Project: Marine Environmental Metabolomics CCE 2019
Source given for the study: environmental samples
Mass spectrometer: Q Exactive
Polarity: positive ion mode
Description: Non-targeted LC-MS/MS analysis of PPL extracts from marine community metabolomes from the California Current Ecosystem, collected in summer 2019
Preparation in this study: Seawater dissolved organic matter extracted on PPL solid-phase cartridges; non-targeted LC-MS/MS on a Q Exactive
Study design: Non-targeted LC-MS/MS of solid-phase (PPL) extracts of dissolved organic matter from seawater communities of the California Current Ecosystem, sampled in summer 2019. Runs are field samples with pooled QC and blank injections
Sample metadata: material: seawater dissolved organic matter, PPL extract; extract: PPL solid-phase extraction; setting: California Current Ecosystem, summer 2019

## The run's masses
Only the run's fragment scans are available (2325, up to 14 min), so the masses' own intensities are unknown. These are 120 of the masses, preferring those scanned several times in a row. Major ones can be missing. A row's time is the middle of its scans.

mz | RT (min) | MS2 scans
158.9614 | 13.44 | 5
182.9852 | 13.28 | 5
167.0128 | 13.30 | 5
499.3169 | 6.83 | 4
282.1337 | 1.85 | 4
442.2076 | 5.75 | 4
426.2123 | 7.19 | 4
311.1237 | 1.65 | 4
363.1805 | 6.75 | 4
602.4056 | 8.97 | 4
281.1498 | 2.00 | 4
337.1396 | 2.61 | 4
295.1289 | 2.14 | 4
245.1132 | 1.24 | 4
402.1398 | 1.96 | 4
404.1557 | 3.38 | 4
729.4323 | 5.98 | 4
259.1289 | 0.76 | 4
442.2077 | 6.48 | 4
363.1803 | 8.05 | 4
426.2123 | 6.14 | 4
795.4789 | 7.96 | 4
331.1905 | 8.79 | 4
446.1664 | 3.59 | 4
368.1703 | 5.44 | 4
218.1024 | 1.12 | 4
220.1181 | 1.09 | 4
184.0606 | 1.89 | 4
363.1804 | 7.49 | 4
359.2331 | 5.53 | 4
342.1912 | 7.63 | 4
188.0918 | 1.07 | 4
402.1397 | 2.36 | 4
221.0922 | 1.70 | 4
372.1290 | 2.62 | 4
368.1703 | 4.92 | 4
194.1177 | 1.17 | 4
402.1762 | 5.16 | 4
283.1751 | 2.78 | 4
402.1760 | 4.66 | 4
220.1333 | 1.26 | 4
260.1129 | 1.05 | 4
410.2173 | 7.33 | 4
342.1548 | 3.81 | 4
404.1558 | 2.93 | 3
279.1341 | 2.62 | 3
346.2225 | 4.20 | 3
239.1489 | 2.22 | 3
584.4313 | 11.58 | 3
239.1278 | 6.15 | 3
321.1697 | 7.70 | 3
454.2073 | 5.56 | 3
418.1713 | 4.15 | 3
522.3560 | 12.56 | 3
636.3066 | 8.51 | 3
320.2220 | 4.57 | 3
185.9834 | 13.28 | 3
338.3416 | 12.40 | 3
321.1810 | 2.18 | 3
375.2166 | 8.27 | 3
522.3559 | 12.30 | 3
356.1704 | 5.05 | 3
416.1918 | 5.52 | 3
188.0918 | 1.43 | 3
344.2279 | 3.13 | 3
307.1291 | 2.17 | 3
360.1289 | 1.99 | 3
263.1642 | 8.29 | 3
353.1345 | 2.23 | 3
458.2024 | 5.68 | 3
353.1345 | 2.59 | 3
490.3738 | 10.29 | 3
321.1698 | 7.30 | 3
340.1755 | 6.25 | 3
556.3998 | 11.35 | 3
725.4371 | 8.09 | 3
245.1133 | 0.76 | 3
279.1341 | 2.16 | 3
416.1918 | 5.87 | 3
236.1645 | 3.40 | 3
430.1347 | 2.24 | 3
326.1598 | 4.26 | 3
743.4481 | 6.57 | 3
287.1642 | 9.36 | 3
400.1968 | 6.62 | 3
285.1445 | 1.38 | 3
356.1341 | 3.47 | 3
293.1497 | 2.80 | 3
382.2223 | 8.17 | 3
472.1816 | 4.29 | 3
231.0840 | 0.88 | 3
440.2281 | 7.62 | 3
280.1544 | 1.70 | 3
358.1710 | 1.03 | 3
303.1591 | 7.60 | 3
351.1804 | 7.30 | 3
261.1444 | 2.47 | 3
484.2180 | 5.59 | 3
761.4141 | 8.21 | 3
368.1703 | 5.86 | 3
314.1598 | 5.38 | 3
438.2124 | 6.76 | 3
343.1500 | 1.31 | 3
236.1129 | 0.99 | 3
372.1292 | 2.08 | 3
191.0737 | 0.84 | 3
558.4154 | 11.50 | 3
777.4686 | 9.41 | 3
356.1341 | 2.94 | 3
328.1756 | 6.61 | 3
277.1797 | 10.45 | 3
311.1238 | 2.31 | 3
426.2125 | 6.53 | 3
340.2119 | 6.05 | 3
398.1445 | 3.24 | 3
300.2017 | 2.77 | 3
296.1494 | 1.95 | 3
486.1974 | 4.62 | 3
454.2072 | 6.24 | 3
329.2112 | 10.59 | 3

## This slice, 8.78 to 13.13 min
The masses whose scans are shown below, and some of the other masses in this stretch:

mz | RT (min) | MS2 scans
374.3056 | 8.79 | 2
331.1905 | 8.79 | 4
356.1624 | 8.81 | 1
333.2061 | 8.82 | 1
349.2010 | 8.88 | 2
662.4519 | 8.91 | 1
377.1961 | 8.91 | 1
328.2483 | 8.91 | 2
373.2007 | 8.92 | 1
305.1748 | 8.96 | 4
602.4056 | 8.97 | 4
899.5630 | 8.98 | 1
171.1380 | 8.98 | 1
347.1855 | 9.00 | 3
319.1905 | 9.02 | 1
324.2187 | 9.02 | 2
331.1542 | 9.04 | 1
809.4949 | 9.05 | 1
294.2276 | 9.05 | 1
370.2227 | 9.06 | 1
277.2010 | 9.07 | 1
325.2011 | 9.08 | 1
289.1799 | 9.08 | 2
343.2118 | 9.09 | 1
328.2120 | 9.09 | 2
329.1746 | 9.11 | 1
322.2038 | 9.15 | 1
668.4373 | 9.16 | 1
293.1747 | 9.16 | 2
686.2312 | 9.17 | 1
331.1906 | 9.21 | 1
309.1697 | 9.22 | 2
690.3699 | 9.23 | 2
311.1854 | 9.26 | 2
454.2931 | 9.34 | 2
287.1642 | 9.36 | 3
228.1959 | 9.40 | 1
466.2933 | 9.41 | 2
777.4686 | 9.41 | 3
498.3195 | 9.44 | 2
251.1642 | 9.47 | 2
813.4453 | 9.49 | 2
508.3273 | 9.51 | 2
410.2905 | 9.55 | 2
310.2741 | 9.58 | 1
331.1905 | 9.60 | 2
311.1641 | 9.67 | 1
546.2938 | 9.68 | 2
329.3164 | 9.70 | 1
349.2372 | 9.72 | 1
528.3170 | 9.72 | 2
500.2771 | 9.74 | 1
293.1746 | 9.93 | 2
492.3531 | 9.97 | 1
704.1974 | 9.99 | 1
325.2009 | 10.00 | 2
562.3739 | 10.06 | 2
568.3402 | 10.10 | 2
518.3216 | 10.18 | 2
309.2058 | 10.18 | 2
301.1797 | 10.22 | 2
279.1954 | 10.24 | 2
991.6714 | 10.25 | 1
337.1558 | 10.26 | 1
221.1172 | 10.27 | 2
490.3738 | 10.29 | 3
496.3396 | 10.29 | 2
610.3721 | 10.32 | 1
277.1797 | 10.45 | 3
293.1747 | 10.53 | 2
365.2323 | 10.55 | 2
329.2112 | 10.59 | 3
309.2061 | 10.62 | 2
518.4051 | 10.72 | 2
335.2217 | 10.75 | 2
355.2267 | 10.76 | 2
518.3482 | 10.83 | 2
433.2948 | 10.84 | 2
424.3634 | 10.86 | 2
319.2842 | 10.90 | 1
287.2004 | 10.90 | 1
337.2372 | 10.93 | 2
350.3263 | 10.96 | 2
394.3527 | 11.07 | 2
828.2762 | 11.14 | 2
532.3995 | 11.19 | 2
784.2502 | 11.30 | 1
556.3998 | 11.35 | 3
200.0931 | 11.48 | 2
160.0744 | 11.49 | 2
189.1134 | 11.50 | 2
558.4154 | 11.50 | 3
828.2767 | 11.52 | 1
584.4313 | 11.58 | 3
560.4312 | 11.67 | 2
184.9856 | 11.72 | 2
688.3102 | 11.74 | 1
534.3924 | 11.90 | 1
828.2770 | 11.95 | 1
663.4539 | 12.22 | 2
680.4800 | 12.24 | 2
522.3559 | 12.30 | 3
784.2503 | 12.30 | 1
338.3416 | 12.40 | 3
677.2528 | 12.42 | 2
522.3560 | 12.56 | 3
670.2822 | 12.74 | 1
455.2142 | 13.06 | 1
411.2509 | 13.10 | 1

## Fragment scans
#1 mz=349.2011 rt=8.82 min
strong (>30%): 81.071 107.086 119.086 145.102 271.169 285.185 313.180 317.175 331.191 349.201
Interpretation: C20H29O5+; most likely C20H28O5 as [M+H]+. No structure assigned. Confidence 0.78.
Fragment ions: 81.071 = C6H9+; 107.086 = C8H11+; 119.086 = C9H11+; 285.185 = C19H25O2+ loss of CH2O2 + H2O; 313.180 = C20H25O3+ loss of 2 H2O; 331.191 = C20H27O4+ loss of H2O; 349.201 = precursor

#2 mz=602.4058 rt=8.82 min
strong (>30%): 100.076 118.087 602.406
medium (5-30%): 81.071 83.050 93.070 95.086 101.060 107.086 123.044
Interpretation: Best ion formula, uncertain: C35H56NO7+. Confidence 0.79.
Fragment ions: 81.071 = C6H9+; 83.050 = C5H7O+; 93.070 = C7H9+; 95.086 = C7H11+; 100.076 = C5H10NO+; 101.060 = C5H9O2+; 107.086 = C8H11+; 118.087 = C5H12NO2+; 123.044 = C7H7O2+; 602.406 = precursor

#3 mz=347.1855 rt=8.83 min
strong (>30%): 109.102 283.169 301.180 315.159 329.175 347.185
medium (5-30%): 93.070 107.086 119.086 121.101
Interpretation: The ion is C20H27O5+. Confidence 0.99.
Fragment ions: 93.070 = C7H9+; 107.086 = C8H11+; 109.102 = C8H13+; 119.086 = C9H11+; 121.101 = C9H13+; 283.169 = C19H23O2+ loss of CH2O2 + H2O; 301.180 = C19H25O3+ loss of CH2O2; 315.159 = C19H23O4+ loss of CH4O; 347.185 = precursor

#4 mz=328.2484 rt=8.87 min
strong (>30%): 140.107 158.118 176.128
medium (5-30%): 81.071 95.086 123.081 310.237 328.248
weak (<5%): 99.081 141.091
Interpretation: [M+H]+ of C18H33NO4; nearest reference C1(CC(C)C)NC(=O)CCCCCCCC(C)OC(=O)CC1O, or a close isomer.
Fragment ions: 123.081 = C8H11O+; 140.107 = C8H14NO+; 158.118 = C8H16NO2+; 176.128 = C8H18NO3+; 328.248 = precursor

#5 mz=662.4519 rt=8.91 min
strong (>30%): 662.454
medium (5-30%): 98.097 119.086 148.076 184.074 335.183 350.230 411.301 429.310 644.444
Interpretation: Neutral losses: H2O to 644.444. Fragments with one fitting formula: 119.086 C9H11+, 98.097 C6H12N+.

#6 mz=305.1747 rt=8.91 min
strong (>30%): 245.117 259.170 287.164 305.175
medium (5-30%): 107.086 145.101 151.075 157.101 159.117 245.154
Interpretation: The ion is C18H25O4+. Confidence 1.00.
Fragment ions: 107.086 = C8H11+; 151.075 = C9H11O2+; 157.101 = C12H13+; 159.117 = C12H15+; 245.154 = C16H21O2+ loss of C2H4O2; 259.170 = C17H23O2+ loss of CH2O2; 287.164 = C18H23O3+ loss of H2O; 305.175 = precursor

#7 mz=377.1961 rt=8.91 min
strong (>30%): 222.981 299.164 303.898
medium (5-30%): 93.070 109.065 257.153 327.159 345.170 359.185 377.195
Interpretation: C21H29O6+; most likely C21H28O6 as [M+H]+. No structure assigned. Much of the strong signal is not assigned to this ion.

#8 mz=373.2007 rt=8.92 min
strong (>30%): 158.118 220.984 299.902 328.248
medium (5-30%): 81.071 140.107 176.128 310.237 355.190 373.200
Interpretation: Best ion formula, uncertain: C22H29O5+. Much of the strong signal is not assigned to this ion.

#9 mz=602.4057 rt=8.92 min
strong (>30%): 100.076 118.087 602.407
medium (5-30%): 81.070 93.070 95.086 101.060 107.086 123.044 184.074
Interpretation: Best ion formula, uncertain: C35H56NO7+. Confidence 0.79.
Fragment ions: 81.070 = C6H9+; 93.070 = C7H9+; 95.086 = C7H11+; 100.076 = C5H10NO+; 101.060 = C5H9O2+; 107.086 = C8H11+; 118.087 = C5H12NO2+; 123.044 = C7H7O2+; 602.407 = precursor

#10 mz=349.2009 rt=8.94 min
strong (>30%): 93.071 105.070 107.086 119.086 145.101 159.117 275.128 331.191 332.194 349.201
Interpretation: C20H29O5+; most likely C20H28O5 as [M+H]+. No structure assigned. Confidence 0.84.
Fragment ions: 93.071 = C7H9+; 105.070 = C8H9+; 107.086 = C8H11+; 119.086 = C9H11+; 159.117 = C12H15+; 275.128 = C16H19O4+ loss of C4H10O; 331.191 = C20H27O4+ loss of H2O; 349.201 = precursor

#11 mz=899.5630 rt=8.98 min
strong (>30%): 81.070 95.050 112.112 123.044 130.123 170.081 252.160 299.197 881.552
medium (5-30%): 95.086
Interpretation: Best ion formula, uncertain: C50H79N2O12+. Confidence 0.61.
Fragment ions: 81.070 = C6H9+; 95.050 = C6H7O+; 95.086 = C7H11+; 112.112 = C7H14N+; 123.044 = C7H7O2+; 130.123 = C7H16NO+; 170.081 = C8H12NO3+; 252.160 = C14H22NO3+; 299.197 = C15H27N2O4+

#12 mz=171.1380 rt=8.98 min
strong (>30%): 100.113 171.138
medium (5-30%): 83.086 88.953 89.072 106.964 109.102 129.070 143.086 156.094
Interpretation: C10H19O2+; most likely C10H18O2 as [M+H]+. No structure assigned.

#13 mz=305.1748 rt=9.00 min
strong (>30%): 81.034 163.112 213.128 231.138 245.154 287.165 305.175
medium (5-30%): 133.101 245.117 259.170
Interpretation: The ion is C18H25O4+. Confidence 0.99.
Fragment ions: 81.034 = C5H5O+; 163.112 = C11H15O+; 213.128 = C15H17O+ loss of C3H8O3; 231.138 = C15H19O2+ loss of C3H6O2; 245.117 = C15H17O3+ loss of C3H8O; 245.154 = C16H21O2+ loss of C2H4O2; 259.170 = C17H23O2+ loss of CH2O2; 287.165 = C18H23O3+ loss of H2O; 305.175 = precursor

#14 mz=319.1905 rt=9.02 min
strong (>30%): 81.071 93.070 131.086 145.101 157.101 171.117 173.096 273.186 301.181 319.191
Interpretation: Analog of 11-Ketotestosterone (CC12CCC(=O)C=C1CCC1C2C(=O)CC2(C)C(O)CCC12); mass difference +15.9949, +O. Ion C19H27O4+, neutral C19H26O4. The formula is firmer than the structure.
Fragment ions: 81.071 = C6H9+; 93.070 = C7H9+; 131.086 = C10H11+; 157.101 = C12H13+; 171.117 = C13H15+; 173.096 = C12H13O+; 319.191 = precursor

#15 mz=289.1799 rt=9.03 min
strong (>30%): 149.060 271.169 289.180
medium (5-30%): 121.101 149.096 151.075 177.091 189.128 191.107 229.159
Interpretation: The ion is C18H25O3+. Confidence 1.00.
Fragment ions: 121.101 = C9H13+; 149.060 = C9H9O2+; 149.096 = C10H13O+; 151.075 = C9H11O2+; 177.091 = C11H13O2+; 189.128 = C13H17O+; 191.107 = C12H15O2+ loss of C6H10O; 229.159 = C16H21O+ loss of C2H4O2; 271.169 = C18H23O2+ loss of H2O; 289.180 = precursor

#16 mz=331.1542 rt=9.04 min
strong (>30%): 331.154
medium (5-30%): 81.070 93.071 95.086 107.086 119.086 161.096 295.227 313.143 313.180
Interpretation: The ion is C19H23O5+. Confidence 0.99.
Structure candidates, most likely first: CC12CCC3C(CC(=O)C45OC4C(=O)CCC35C=O)C1CCC2=O as [M+H]+: 0.06; CC12CCC3C(C(=O)C4OC45C(=O)CCCC35C=O)C1CCC2=O as [M+H]+: 0.04; Abybetaomicin H, CC1CC(C)C(=O)C2=C3OC4C(C)CC3(OC2=O)C(CCC1=O)C4O as [M+H-H2O]+: 0.03; other: 0.87
Fragment ions: 81.070 = C6H9+; 93.071 = C7H9+; 95.086 = C7H11+; 107.086 = C8H11+; 119.086 = C9H11+; 161.096 = C11H13O+; 313.143 = C19H21O4+ loss of H2O; 331.154 = precursor

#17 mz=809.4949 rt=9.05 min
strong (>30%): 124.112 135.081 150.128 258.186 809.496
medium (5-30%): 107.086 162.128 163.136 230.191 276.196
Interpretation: Fragments with one fitting formula: 162.128 C11H16N+, 150.128 C10H16N+, 135.081 C9H11O+, 124.112 C8H14N+, 107.086 C8H11+.

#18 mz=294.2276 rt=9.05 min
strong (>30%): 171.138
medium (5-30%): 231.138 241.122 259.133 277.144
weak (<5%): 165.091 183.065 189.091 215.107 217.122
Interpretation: The ion is C14H32NO5+. Much of the strong signal is not assigned to this ion.

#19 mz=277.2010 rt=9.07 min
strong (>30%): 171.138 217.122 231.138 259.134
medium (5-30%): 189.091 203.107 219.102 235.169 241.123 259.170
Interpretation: The ion is C14H29O5+. This ion alone may not settle the call.

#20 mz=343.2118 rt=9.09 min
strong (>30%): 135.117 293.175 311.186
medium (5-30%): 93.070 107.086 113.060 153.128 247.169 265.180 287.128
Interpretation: C18H31O6+; most likely C18H30O6 as [M+H]+. No structure assigned. Confidence 0.77.
Fragment ions: 93.070 = C7H9+; 107.086 = C8H11+; 113.060 = C6H9O2+; 135.117 = C10H15+; 153.128 = C10H17O+; 247.169 = C16H23O2+; 265.180 = C16H25O3+ loss of C2H6O3; 293.175 = C17H25O4+; 311.186 = C17H27O5+ loss of CH4O

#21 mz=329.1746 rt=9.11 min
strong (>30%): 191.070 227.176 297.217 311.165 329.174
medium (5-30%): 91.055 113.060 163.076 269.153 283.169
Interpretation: The ion is C20H25O4+. Confidence 1.00.
Fragment ions: 91.055 = C7H7+; 113.060 = C6H9O2+; 163.076 = C10H11O2+; 191.070 = C11H11O3+; 311.165 = C20H23O3+ loss of H2O; 329.174 = precursor

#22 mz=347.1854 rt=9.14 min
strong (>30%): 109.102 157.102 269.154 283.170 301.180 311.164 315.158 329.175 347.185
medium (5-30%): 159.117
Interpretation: The ion is C20H27O5+. Confidence 0.99.
Fragment ions: 109.102 = C8H13+; 157.102 = C12H13+; 159.117 = C12H15+; 269.154 = C18H21O2+ loss of C2H6O3; 283.170 = C19H23O2+ loss of CH2O2 + H2O; 301.180 = C19H25O3+ loss of CH2O2; 329.175 = C20H25O4+ loss of H2O; 347.185 = precursor

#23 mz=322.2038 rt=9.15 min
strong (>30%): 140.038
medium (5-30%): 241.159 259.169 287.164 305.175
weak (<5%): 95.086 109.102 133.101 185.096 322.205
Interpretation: Candidate ion formulas, none certain: C18H29ClN3+ 0.10.

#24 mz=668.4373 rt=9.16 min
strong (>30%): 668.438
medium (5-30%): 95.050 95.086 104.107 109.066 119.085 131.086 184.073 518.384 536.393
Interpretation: Fragments with one fitting formula: 131.086 C10H11+, 104.107 C5H14NO+, 95.086 C7H11+, 95.050 C6H7O+. Often a marker: 104.107 (choline); isomers are possible.

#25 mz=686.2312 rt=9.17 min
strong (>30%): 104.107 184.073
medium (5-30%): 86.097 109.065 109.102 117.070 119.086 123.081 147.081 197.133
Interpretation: Fragments with one fitting formula: 123.081 C8H11O+, 119.086 C9H11+, 117.070 C9H9+, 109.102 C8H13+, 109.065 C7H9O+, 104.107 C5H14NO+, 86.097 C5H12N+. Often a marker: 104.107 (choline); isomers are possible.

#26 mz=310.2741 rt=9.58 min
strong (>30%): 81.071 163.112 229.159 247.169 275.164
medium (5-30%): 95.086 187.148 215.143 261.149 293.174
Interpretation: C19H36NO2+; most likely C19H32O2 as [M+NH4]+. No structure assigned. Much of the strong signal is not assigned to this ion.

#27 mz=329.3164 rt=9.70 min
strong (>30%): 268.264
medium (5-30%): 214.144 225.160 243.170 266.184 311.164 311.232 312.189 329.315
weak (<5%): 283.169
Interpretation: C19H41N2O2+; most likely C19H40N2O2 as [M+H]+. No structure assigned. Confidence 0.92.
Structure candidates for C19H40N2O2 [M+H]+, most likely first: N,N-dimethyl-3-(tetradecanoylamino)propan-1-amine oxide, CCCCCCCCCCCCCC(=O)NCCC[N+](C)(C)[O-]: 0.30; other: 0.70
Fragment ions: 268.264 = C17H34NO+ loss of C2H7NO; 329.315 = precursor

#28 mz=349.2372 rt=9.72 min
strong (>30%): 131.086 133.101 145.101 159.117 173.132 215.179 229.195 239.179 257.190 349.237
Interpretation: The ion is C21H33O4+. Confidence 1.00.
Fragment ions: 131.086 = C10H11+; 159.117 = C12H15+; 173.132 = C13H17+; 215.179 = C16H23+; 229.195 = C17H25+; 239.179 = C18H23+; 257.190 = C18H25O+ loss of C3H8O3; 349.237 = precursor

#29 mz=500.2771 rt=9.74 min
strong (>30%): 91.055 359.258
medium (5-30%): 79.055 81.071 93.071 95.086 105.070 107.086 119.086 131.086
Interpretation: Level 3: LPE 20:5 | C25H42NO7P | [M+H]+.
Fragment ions: 79.055 = C6H7+; 81.071 = C6H9+; 91.055 = C7H7+; 93.071 = C7H9+; 95.086 = C7H11+; 105.070 = C8H9+; 107.086 = C8H11+; 119.086 = C9H11+; 131.086 = C10H11+; 359.258 = C23H35O3+

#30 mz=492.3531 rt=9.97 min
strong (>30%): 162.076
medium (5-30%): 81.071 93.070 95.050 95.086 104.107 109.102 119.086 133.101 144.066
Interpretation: Best ion formula, uncertain: C25H50NO8+. Confidence 0.58.
Fragment ions: 81.071 = C6H9+; 93.070 = C7H9+; 95.050 = C6H7O+; 95.086 = C7H11+; 104.107 = C5H14NO+; 109.102 = C8H13+; 119.086 = C9H11+; 144.066 = C6H10NO3+; 162.076 = C6H12NO4+

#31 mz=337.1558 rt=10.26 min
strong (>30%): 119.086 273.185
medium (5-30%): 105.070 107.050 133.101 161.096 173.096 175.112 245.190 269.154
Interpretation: Fragments with one fitting formula: 173.096 C12H13O+, 161.096 C11H13O+, 119.086 C9H11+, 107.050 C7H7O+, 105.070 C8H9+.

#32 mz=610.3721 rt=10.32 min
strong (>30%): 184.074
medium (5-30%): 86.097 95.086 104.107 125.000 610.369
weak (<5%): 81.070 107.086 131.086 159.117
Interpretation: A weak lead: PC 21:1;O2, C29H56NO10P, [M+H]+. Confidence 0.58.
Fragment ions: 81.070 = C6H9+; 86.097 = C5H12N+; 95.086 = C7H11+; 104.107 = C5H14NO+; 107.086 = C8H11+; 125.000 = C2H6O4P+; 131.086 = C10H11+; 159.117 = C12H15+; 184.074 = C5H15NO4P+; 610.369 = precursor

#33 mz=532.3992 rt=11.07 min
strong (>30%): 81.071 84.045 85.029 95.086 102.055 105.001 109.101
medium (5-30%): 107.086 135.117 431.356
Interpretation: The ion is C32H54NO5+. Confidence 1.00.
Fragment ions: 81.071 = C6H9+; 84.045 = C4H6NO+; 85.029 = C4H5O2+; 95.086 = C7H11+; 102.055 = C4H8NO2+; 107.086 = C8H11+; 109.101 = C8H13+; 135.117 = C10H15+; 431.356 = C31H45N+•

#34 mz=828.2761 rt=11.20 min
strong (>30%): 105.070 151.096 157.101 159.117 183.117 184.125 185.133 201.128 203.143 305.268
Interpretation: Fragments with one fitting formula: 159.117 C12H15+, 157.101 C12H13+, 105.070 C8H9+.

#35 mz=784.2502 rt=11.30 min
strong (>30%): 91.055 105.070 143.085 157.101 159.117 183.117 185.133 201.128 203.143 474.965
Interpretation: Fragments with one fitting formula: 159.117 C12H15+, 157.101 C12H13+, 105.070 C8H9+, 91.055 C7H7+. Often a marker: 91.055 (benzyl or tropylium); isomers are possible.

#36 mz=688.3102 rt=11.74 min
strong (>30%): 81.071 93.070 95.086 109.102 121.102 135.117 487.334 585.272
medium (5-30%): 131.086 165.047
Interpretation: Fragments with one fitting formula: 135.117 C10H15+, 131.086 C10H11+, 121.102 C9H13+, 109.102 C8H13+, 95.086 C7H11+, 93.070 C7H9+, 81.071 C6H9+. Candidate ion formulas, none certain: C32H51NO13P+ 0.30.

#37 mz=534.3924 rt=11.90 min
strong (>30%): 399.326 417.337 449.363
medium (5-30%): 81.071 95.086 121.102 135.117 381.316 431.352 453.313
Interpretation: C29H57ClNO5+; most likely C29H53ClO5 as [M+NH4]+. No structure assigned.

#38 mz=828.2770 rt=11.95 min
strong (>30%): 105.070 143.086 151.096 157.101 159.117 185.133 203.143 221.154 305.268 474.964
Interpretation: Fragments with one fitting formula: 159.117 C12H15+, 143.086 C11H11+, 105.070 C8H9+.

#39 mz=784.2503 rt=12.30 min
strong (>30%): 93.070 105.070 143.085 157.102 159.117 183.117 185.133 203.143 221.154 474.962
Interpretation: Fragments with one fitting formula: 157.102 C12H13+, 105.070 C8H9+, 93.070 C7H9+.

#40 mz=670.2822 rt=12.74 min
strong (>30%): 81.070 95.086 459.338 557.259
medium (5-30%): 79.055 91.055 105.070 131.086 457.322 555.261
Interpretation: Fragments with one fitting formula: 131.086 C10H11+, 105.070 C8H9+, 95.086 C7H11+, 91.055 C7H7+, 81.070 C6H9+, 79.055 C6H7+. Often a marker: 91.055 (benzyl or tropylium); isomers are possible.

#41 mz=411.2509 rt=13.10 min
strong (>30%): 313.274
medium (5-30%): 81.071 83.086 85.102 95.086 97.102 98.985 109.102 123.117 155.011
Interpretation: Probably LPA 16:0, C19H39O7P, as [M+H]+. Confidence 0.76.
Fragment ions: 81.071 = C6H9+; 83.086 = C6H11+; 85.102 = C6H13+; 95.086 = C7H11+; 97.102 = C7H13+; 98.985 = H4O4P+; 109.102 = C8H13+; 123.117 = C9H15+; 155.011 = C3H8O5P+; 313.274 = C19H37O3+ loss of H3PO4

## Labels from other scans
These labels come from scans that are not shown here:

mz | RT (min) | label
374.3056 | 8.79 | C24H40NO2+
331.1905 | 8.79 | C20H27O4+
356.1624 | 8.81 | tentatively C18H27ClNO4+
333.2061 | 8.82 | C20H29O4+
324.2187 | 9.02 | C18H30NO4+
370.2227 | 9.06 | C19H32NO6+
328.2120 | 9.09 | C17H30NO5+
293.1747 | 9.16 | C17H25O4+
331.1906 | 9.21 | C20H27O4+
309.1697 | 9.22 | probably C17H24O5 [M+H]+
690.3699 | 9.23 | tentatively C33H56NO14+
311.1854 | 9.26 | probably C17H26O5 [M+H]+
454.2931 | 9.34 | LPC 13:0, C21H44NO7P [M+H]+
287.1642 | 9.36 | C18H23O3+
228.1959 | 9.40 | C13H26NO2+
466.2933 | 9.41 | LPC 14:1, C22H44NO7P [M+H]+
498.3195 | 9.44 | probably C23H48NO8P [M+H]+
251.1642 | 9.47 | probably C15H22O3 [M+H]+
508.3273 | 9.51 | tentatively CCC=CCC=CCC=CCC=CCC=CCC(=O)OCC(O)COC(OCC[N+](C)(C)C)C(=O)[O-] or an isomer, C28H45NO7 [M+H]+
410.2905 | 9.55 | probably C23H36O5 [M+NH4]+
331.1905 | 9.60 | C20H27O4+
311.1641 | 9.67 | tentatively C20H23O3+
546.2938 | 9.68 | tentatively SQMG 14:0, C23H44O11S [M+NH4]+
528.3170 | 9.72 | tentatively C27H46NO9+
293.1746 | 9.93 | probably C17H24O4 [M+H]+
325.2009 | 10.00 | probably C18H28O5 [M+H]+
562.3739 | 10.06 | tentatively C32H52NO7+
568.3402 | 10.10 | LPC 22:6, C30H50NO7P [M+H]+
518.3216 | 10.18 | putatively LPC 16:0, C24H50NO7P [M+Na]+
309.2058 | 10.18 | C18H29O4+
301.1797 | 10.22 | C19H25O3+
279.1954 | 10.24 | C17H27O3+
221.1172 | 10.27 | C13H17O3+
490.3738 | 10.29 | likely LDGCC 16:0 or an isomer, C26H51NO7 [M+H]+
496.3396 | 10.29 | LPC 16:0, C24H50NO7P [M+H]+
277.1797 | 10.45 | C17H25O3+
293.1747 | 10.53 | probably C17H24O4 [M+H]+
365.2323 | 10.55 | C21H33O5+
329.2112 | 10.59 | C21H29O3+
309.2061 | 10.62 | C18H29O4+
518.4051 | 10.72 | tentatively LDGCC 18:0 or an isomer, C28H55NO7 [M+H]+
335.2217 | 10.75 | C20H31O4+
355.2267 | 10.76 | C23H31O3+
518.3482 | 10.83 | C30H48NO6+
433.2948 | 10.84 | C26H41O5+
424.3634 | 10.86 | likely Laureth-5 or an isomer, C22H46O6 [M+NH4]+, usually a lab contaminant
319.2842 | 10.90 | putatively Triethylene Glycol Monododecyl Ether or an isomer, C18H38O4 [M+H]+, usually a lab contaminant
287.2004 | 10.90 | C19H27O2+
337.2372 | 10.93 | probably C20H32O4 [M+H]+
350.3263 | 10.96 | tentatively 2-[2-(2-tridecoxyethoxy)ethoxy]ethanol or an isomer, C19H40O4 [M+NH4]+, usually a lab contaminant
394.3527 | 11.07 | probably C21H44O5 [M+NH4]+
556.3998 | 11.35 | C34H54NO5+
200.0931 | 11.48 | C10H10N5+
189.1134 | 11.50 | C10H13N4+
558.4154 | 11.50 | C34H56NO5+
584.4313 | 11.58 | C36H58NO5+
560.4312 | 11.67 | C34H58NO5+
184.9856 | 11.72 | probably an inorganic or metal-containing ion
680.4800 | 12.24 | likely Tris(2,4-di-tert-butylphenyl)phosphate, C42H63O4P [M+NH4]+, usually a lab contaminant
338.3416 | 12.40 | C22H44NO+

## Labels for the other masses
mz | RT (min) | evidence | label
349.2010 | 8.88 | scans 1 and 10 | probably C20H28O5 [M+H]+
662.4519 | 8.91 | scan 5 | not assigned
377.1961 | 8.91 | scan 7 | probably C21H28O6 [M+H]+ (the spectrum may be mixed)
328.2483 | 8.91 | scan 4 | tentatively CC(C)CC1NC(=O)CCCCCCCC(C)OC(=O)CC1O or an isomer, C18H33NO4 [M+H]+
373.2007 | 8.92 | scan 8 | tentatively C22H29O5+ (the spectrum may be mixed)
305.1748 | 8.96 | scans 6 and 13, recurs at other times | C18H25O4+ (perhaps background, or a peak's tail)
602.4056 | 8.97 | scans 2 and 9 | tentatively C35H56NO7+
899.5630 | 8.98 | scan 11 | tentatively C50H79N2O12+
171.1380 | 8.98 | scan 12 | probably C10H18O2 [M+H]+
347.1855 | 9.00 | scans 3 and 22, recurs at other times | C20H27O5+ (perhaps background, or a peak's tail)
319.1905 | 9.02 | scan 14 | C19H27O4+
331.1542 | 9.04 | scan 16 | C19H23O5+
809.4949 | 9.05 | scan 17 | not assigned
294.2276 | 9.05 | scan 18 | probably C14H32NO5+ (the spectrum may be mixed)
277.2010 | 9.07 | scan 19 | probably C14H29O5+
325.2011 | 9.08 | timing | probably [M+H-H2O]+ of the molecule that gives 343.2118 (C18H30O6)
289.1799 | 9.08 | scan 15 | C18H25O3+
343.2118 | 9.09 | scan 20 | probably C18H30O6 [M+H]+
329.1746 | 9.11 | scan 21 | C20H25O4+
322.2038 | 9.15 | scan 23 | not assigned
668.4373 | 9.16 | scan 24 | not assigned
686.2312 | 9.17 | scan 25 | not assigned
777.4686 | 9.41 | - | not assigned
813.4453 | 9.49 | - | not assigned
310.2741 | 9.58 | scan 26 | probably C19H32O2 [M+NH4]+ (the spectrum may be mixed)
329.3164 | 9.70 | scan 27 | probably C19H40N2O2 [M+H]+
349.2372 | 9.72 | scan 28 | C21H33O4+
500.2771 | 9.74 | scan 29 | LPE 20:5, C25H42NO7P [M+H]+
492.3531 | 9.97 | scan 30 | tentatively C25H50NO8+
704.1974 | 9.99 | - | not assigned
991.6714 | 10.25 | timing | probably [2M+H]+ of the molecule that gives 496.3396 (LPC 16:0)
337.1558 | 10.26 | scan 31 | not assigned
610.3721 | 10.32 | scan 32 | tentatively PC 21:1;O2, C29H56NO10P [M+H]+
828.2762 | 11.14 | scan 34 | not assigned
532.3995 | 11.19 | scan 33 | C32H54NO5+
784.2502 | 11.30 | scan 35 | not assigned
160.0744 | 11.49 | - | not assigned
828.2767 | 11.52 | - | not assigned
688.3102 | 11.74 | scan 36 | not assigned
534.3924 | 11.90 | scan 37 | probably C29H53ClO5 [M+NH4]+
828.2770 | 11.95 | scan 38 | not assigned
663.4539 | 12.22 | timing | probably [M+H]+ of the molecule that gives 680.4800 (likely Tris(2,4-di-tert-butylphenyl)phosphate), usually a lab contaminant
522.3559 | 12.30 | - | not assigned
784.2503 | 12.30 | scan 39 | not assigned
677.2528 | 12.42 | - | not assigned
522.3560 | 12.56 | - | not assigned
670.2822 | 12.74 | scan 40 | not assigned
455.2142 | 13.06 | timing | probably [M+2Na-H]+ of the molecule that gives 411.2509 (likely LPA 16:0)
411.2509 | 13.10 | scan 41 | likely LPA 16:0, C19H39O7P [M+H]+

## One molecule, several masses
- At 9.09 min, 2 masses probably come from one molecule, C18H30O6: 343.2118 [M+H]+ and 325.2011 [M+H-H2O]+.
- At 10.29 min, 2 masses probably come from one molecule, LPC 16:0 (C24H50NO7P): 496.3396 [M+H]+ and 991.6714 [2M+H]+.
- At 12.24 min, 2 masses probably come from one molecule, likely Tris(2,4-di-tert-butylphenyl)phosphate (C42H63O4P), usually a lab contaminant: 680.4800 [M+NH4]+ and 663.4539 [M+H]+.
- At 13.10 min, 2 masses probably come from one molecule, likely LPA 16:0 (C19H39O7P): 411.2509 [M+H]+ and 455.2142 [M+2Na-H]+.